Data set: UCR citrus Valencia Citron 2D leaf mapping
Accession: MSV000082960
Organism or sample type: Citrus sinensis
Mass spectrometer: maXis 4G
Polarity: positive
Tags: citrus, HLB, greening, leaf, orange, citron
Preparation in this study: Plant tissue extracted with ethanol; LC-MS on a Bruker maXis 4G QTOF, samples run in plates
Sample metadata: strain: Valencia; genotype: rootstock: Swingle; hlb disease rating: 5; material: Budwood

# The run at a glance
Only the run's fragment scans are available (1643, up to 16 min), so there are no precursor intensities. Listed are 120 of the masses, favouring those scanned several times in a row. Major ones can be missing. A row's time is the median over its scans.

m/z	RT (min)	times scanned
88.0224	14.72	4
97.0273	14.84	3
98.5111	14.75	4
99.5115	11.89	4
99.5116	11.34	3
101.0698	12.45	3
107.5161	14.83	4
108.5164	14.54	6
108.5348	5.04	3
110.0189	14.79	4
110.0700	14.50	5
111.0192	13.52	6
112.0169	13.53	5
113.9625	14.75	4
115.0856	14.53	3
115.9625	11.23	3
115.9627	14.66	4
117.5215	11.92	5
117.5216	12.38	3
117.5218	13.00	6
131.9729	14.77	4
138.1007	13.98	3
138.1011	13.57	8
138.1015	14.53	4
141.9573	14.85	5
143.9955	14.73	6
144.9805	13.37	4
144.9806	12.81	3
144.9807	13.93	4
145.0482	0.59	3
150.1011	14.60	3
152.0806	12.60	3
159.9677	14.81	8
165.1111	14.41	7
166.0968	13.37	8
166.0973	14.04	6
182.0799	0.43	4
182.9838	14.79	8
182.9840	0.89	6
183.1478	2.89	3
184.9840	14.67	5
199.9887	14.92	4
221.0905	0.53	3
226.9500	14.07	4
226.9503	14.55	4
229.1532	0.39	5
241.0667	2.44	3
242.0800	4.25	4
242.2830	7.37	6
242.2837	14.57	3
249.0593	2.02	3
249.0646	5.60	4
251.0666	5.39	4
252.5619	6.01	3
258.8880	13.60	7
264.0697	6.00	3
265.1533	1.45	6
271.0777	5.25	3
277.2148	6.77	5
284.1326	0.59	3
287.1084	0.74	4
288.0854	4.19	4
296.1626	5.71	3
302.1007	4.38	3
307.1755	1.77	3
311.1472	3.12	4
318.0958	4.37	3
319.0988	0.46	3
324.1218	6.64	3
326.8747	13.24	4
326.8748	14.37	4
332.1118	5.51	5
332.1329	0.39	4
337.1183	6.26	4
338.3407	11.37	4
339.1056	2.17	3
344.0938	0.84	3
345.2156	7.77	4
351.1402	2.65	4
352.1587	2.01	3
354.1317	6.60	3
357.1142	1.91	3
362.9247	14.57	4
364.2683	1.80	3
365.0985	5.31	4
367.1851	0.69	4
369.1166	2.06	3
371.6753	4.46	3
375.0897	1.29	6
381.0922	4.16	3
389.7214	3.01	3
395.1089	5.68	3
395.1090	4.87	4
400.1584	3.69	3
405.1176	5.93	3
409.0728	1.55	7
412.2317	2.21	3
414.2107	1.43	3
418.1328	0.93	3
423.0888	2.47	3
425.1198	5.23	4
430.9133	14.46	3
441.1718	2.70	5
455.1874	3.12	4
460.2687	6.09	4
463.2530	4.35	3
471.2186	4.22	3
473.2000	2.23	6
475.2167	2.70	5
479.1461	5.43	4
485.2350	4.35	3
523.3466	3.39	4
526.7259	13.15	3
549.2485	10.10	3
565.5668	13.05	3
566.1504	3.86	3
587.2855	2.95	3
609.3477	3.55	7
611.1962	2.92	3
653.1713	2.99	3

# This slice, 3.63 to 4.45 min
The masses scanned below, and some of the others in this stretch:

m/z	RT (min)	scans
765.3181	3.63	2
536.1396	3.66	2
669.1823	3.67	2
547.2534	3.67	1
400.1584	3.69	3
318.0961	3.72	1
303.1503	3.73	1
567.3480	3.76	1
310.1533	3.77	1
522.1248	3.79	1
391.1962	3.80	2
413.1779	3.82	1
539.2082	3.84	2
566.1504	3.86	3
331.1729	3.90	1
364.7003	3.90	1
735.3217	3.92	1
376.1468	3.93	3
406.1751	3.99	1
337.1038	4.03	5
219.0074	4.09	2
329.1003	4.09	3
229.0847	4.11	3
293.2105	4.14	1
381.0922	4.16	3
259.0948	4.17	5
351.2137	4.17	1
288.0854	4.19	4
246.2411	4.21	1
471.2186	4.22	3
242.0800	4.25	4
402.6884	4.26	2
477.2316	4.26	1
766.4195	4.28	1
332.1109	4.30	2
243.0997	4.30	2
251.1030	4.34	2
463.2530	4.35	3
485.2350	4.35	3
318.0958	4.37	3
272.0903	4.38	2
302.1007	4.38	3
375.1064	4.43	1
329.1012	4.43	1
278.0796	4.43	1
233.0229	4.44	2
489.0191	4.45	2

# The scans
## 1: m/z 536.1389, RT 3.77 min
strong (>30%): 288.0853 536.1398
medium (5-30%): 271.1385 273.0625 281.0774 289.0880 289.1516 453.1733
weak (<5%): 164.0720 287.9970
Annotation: Likely formula C24H25NO13 ([M+H]+, ion C24H26NO13+). (p = 0.77).
Peak assignments:
m/z 281.0774 C17H13O4+
m/z 287.9970 C9H6NO10+
m/z 288.0853 C15H14NO5+
m/z 536.1398 precursor

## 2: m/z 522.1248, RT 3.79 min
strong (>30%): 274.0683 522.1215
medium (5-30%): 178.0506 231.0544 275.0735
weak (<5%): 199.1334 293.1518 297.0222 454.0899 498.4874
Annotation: Candidate ion formulas, none certain: C23H24NO13+ 0.40.

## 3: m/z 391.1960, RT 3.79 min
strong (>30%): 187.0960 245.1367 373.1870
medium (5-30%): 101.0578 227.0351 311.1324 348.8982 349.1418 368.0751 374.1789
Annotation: Likely formula C18H30O9 ([M+H]+, ion C18H31O9+). This scan alone may not settle the call. (p = 0.87).
Peak assignments:
m/z 101.0578 C5H9O2+
m/z 187.0960 C9H15O4+
m/z 245.1367 C12H21O5+ (loss of C6H10O4)
m/z 311.1324 C12H23O9+ (loss of C6H8)
m/z 373.1870 C18H29O8+ (loss of H2O)
Possible structures for C18H30O9 [M+H]+ (probability):
CC(COC(=O)CCCCC(=O)O)OCC(C)OC(=O)CCCCC(=O)O (13%)
O=C(O)CCCCC(=O)OCCCOCCCOC(=O)CCCCC(=O)O (in silico) (5%)
CC(COCC(C)OC(=O)CCCCC(=O)O)OC(=O)CCCCC(=O)O (in silico) (3%)
something else (79%)

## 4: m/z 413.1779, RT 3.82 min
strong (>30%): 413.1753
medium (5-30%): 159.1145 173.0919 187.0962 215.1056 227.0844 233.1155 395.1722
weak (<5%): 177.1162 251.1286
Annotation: Elutes with scan 3, and the two masses fit one molecule, C18H30O9, as [M+H]+ there and [M+Na]+ here. Without that clue: Tentative composition C20H29O9+. This scan alone may not settle the call.

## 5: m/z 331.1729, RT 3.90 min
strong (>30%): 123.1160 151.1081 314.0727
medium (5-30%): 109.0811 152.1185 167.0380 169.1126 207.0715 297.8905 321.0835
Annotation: Tentative composition C16H27O7+. Much of the strong signal is not assigned to this ion.

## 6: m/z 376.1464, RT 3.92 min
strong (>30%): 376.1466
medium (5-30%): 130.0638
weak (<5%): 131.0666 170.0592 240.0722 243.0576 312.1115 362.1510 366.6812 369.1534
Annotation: Tentative composition C22H22N3OS+. This scan alone may not settle the call. (p = 0.71).
Peak assignments:
m/z 130.0638 C9H8N+
m/z 170.0592 C11H8NO+
m/z 243.0576 C13H11N2OS+ (loss of C9H11N)
m/z 376.1466 precursor

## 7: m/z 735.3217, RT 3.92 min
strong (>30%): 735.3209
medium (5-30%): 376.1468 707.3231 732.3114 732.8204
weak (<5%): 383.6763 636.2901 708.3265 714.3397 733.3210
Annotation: [M+Na]+ of C37H44N8O7; a weak lead is Citrusin II, CC1NC(=O)C2CCCN2C(=O)CNC(=O)CNC(=O)C(Cc2c[nH]c3ccccc23)NC(=O)C(Cc2ccccc2)NC(=O)C2CCCN2C1=O or something close to it.

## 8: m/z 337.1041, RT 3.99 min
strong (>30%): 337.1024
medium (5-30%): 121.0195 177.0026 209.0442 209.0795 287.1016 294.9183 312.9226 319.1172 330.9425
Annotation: Tentative composition C18H18NaO5+. This scan alone may not settle the call.

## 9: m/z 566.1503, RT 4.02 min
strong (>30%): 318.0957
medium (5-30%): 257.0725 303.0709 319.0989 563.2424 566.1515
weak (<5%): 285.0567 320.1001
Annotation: Likely formula C25H27NO14 ([M+H]+, ion C25H28NO14+). (p = 0.71).
Peak assignments:
m/z 303.0709 C12H15O9+
m/z 318.0957 C16H16NO6+
m/z 566.1515 precursor

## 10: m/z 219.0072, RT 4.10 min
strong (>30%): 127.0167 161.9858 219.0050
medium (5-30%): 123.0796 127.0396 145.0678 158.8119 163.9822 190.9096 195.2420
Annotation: [M+H]+ of C8H8Cl2N2O; best candidate, uncertain: CNC(=O)Nc1ccc(Cl)c(Cl)c1. (p = 0.60).
Peak assignments:
m/z 161.9858 C6H6Cl2N+ (loss of C2H3NO)
m/z 219.0050 precursor
Possible structures for C8H8Cl2N2O [M+H]+ (probability):
CNC(=O)Nc1ccc(Cl)c(Cl)c1 (60%)
2-amino-N-(3,4-dichlorophenyl)acetamide, NCC(=O)Nc1ccc(Cl)c(Cl)c1 (11%)
something else (29%)

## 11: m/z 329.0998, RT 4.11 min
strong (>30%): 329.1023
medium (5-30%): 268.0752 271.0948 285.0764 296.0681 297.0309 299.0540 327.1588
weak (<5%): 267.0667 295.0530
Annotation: Likely formula C18H16O6 ([M+H]+, ion C18H17O6+).

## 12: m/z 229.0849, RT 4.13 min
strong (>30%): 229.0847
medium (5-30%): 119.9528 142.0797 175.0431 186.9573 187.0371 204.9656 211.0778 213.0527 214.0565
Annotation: Tentative composition C14H13O3+.

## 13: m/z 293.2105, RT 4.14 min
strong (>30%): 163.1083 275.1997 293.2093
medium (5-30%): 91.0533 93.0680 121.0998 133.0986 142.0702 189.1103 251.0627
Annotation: Tentative composition C18H29O3+. (p = 0.90).
Peak assignments:
m/z 91.0533 C7H7+
m/z 93.0680 C7H9+
m/z 121.0998 C9H13+ (loss of C9H16O3)
m/z 133.0986 C10H13+ (loss of C8H16O3)
m/z 275.1997 C18H27O2+ (loss of H2O)
m/z 293.2093 precursor

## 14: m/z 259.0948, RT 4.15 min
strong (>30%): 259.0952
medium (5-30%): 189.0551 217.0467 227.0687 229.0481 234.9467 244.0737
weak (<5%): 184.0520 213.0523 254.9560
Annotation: Composition C15H15O4+; not identified further. (p = 0.97).
Peak assignments:
m/z 189.0551 C11H9O3+ (loss of C4H6O)
m/z 213.0523 C13H9O3+ (loss of C2H6O)
m/z 217.0467 C12H9O4+ (loss of C3H6)
m/z 227.0687 C14H11O3+ (loss of CH4O)
m/z 229.0481 C13H9O4+ (loss of C2H6)
m/z 259.0952 precursor
Possible structures for C15H14O4 [M+H]+ (probability):
5-Methoxyseselin, COc1cc2c(c3oc(=O)ccc13)C=CC(C)(C)O2 (9%)
Xanthoxyletin, COc1c2c(cc3oc(=O)ccc13)OC(C)(C)C=C2 (7%)
Alloxanthoxyletin, COc1cc2oc(=O)ccc2c2c1C=CC(C)(C)O2 (5%)
something else (79%)

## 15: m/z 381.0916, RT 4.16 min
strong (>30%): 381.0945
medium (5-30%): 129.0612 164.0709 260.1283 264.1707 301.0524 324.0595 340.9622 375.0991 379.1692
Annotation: Tentative composition C19H18NaO7+. This scan alone may not settle the call.

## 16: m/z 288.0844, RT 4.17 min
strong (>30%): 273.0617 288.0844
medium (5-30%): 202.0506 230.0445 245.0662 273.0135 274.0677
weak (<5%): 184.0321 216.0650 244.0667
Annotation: Likely formula C15H13NO5 ([M+H]+, ion C15H14NO5+). (p = 0.95).
Peak assignments:
m/z 202.0506 C11H8NO3+ (loss of C4H6O2)
m/z 230.0445 C12H8NO4+ (loss of C3H6O)
m/z 288.0844 precursor

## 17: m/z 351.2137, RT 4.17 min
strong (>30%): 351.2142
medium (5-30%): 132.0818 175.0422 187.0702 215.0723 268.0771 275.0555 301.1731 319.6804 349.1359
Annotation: Composition C18H32NaO5+; not identified further. This ion alone may not settle the call.

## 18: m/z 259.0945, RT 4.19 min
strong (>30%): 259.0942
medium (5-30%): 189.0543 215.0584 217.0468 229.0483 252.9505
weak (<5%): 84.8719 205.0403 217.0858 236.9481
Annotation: Tentative composition C15H15O4+.

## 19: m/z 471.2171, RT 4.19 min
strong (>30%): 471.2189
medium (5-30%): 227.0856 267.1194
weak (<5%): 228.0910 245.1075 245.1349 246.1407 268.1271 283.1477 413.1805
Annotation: Tentative composition C21H36NaO10+. (p = 0.68).
Peak assignments:
m/z 283.1477 C13H24NaO5+ (loss of C8H12O5)
m/z 471.2189 precursor
Possible structures for C21H36O10 [M+Na]+ (probability):
CC(O)COC(=O)CCCCC(=O)OCC(C)OC(=O)CCCCC(=O)OCC(C)O (in silico) (8%)
CC(COC(=O)CCCCC(=O)OCCCO)OC(=O)CCCCC(=O)OCCCO (in silico) (4%)
something else (88%)

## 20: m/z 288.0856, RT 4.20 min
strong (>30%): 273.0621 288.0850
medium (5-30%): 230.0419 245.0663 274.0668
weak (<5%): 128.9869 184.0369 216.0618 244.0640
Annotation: Likely formula C15H13NO5 ([M+H]+, ion C15H14NO5+). (p = 0.96).
Peak assignments:
m/z 184.0369 C11H6NO2+ (loss of C4H8O3)
m/z 216.0618 C12H10NO3+ (loss of C3H4O2)
m/z 230.0419 C12H8NO4+ (loss of C3H6O)
m/z 288.0850 precursor

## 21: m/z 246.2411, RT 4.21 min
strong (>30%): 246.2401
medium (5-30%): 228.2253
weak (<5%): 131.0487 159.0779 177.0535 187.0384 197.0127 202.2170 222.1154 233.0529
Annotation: Tentative composition C14H32NO2+. This scan alone may not settle the call.

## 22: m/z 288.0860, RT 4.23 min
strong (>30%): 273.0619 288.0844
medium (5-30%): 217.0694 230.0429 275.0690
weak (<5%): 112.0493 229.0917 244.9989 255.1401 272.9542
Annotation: Likely formula C15H13NO5 ([M+H]+, ion C15H14NO5+). This scan alone may not settle the call. (p = 0.93).
Peak assignments:
m/z 230.0429 C12H8NO4+ (loss of C3H6O)
m/z 288.0844 precursor

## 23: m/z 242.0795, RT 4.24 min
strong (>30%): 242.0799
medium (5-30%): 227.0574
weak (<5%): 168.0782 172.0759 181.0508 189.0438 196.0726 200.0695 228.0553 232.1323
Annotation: Likely formula C14H11NO3 ([M+H]+, ion C14H12NO3+). (p = 0.94).
Peak assignments:
m/z 168.0782 C12H10N+ (loss of C2H2O3)
m/z 172.0759 C11H10NO+ (loss of C3H2O2)
m/z 196.0726 C13H10NO+ (loss of CH2O2)
m/z 200.0695 C12H10NO2+ (loss of C2H2O)
m/z 242.0799 precursor
Possible structures for C14H11NO3 [M+H]+ (probability):
1,3-dihydroxy-N-methylacridone, Cn1c2ccccc2c(=O)c2c(O)cc(O)cc21 (49%)
3,8-dihydroxy-5-methylphenanthridin-6-one, Cn1c(=O)c2cc(O)ccc2c2ccc(O)cc21 (6%)
1,3-dihydroxy-8-methyl-10H-acridin-9-one, Cc1cccc2[nH]c3cc(O)cc(O)c3c(=O)c12 (5%)
something else (40%)

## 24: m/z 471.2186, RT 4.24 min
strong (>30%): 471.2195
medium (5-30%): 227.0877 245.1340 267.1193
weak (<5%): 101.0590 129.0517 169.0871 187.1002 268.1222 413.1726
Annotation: Tentative composition C21H36NaO10+. (p = 0.68).
Peak assignments:
m/z 101.0590 C5H9O2+
m/z 129.0517 C4H10NaO3+
m/z 413.1726 C18H30NaO9+ (loss of C3H6O)
m/z 471.2195 precursor
Possible structures for C21H36O10 [M+Na]+ (probability):
CC(O)COC(=O)CCCCC(=O)OCC(C)OC(=O)CCCCC(=O)OCC(C)O (in silico) (8%)
CC(COC(=O)CCCCC(=O)OCCCO)OC(=O)CCCCC(=O)OCCCO (in silico) (4%)
something else (88%)

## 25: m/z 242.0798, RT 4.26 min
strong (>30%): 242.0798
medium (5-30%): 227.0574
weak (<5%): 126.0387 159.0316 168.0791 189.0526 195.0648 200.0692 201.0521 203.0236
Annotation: Tentative composition C14H12NO3+. (p = 0.55).
Peak assignments:
m/z 168.0791 C12H10N+ (loss of C2H2O3)
m/z 189.0526 C11H9O3+ (loss of C3H3N)
m/z 200.0692 C12H10NO2+ (loss of C2H2O)
m/z 201.0521 C12H9O3+ (loss of C2H3N)
m/z 242.0798 precursor

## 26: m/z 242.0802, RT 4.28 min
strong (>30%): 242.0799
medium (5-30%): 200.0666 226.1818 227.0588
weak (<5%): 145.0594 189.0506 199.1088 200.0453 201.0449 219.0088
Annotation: Tentative composition C14H12NO3+. This scan alone may not settle the call.

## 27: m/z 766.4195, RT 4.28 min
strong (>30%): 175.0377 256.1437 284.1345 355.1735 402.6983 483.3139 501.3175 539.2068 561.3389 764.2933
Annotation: Likely formula C38H55N9O8 ([M+H]+, ion C38H56N9O8+). This scan alone may not settle the call. (p = 0.88).
Peak assignments:
m/z 175.0377 C10H7O3+
m/z 539.2068 C27H31N4O8+

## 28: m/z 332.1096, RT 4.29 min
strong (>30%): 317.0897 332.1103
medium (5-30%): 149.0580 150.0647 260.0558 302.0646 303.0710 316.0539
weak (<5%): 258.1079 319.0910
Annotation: Likely formula C17H17NO6 ([M+H]+, ion C17H18NO6+). This scan alone may not settle the call. (p = 0.78).
Peak assignments:
m/z 149.0580 C9H9O2+ (loss of C8H9NO4)
m/z 260.0558 C13H10NO5+ (loss of C4H8O)
m/z 302.0646 C15H12NO6+ (loss of C2H6)
m/z 332.1103 precursor

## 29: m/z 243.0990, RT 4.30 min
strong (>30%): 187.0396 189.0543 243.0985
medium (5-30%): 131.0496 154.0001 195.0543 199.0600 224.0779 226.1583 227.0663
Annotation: Composition C15H15O3+; not identified further. This scan alone may not settle the call.

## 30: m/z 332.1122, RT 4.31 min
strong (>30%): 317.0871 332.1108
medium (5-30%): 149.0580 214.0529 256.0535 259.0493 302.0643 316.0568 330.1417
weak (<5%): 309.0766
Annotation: Tentative composition C17H18NO6+. (p = 0.69).
Peak assignments:
m/z 149.0580 C9H9O2+ (loss of C8H9NO4)
m/z 302.0643 C15H12NO6+ (loss of C2H6)
m/z 332.1108 precursor

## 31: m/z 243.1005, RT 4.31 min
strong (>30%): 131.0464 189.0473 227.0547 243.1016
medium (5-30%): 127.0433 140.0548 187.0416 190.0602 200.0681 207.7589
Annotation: Tentative composition C15H15O3+. This scan alone may not settle the call.

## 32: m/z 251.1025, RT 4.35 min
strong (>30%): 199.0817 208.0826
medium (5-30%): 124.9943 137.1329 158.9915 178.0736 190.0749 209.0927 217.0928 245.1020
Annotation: Neutral losses: C2H2O to 209.0927. Small ions: 137.1329 C10H17+. Candidate ion formulas, none certain: C12H15N2O4+ 0.18.

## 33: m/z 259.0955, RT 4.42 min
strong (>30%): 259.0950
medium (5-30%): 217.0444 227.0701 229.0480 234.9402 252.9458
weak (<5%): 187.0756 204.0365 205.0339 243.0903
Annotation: Tentative composition C15H15O4+.

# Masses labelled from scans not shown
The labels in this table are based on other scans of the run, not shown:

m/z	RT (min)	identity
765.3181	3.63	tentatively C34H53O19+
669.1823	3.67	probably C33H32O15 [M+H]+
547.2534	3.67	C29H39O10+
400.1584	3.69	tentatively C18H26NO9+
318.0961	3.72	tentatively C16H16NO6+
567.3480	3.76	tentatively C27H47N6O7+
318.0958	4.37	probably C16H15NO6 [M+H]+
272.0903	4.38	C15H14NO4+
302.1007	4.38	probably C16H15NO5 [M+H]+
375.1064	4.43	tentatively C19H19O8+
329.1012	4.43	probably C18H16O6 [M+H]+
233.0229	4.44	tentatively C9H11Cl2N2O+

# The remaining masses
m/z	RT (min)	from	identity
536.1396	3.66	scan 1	probably C24H25NO13 [M+H]+
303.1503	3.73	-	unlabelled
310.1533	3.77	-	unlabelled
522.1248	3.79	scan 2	unlabelled
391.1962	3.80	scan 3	probably C18H30O9 [M+H]+
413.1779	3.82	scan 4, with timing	tentatively C20H29O9+, though it may just be [M+Na]+ of the molecule that gives 391.1962 (C18H30O9)
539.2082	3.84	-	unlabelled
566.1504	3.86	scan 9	probably C25H27NO14 [M+H]+
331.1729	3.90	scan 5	tentatively C16H27O7+ (the spectrum may be mixed)
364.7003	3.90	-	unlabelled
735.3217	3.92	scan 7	tentatively Citrusin II or an isomer, C37H44N8O7 [M+Na]+
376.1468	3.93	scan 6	tentatively C22H22N3OS+
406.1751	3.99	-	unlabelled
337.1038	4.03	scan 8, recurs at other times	tentatively C18H18NaO5+ (perhaps background, or a peak's tail)
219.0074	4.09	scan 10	tentatively CNC(=O)Nc1ccc(Cl)c(Cl)c1, C8H8Cl2N2O [M+H]+
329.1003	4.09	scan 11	probably C18H16O6 [M+H]+
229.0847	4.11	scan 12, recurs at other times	tentatively C14H13O3+ (perhaps background, or a peak's tail)
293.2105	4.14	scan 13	tentatively C18H29O3+
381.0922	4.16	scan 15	tentatively C19H18NaO7+
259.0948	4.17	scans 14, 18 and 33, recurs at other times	C15H15O4+ (perhaps background, or a peak's tail)
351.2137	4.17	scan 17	probably C18H32NaO5+
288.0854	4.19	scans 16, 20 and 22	probably C15H13NO5 [M+H]+
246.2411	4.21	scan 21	tentatively C14H32NO2+
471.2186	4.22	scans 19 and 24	tentatively C21H36NaO10+
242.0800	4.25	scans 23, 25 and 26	probably C14H11NO3 [M+H]+
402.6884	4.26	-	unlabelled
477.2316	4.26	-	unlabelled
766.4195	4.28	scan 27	probably C38H55N9O8 [M+H]+
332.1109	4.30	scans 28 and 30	probably C17H17NO6 [M+H]+
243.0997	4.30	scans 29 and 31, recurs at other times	probably C15H15O3+ (perhaps background, or a peak's tail)
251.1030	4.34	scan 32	unlabelled
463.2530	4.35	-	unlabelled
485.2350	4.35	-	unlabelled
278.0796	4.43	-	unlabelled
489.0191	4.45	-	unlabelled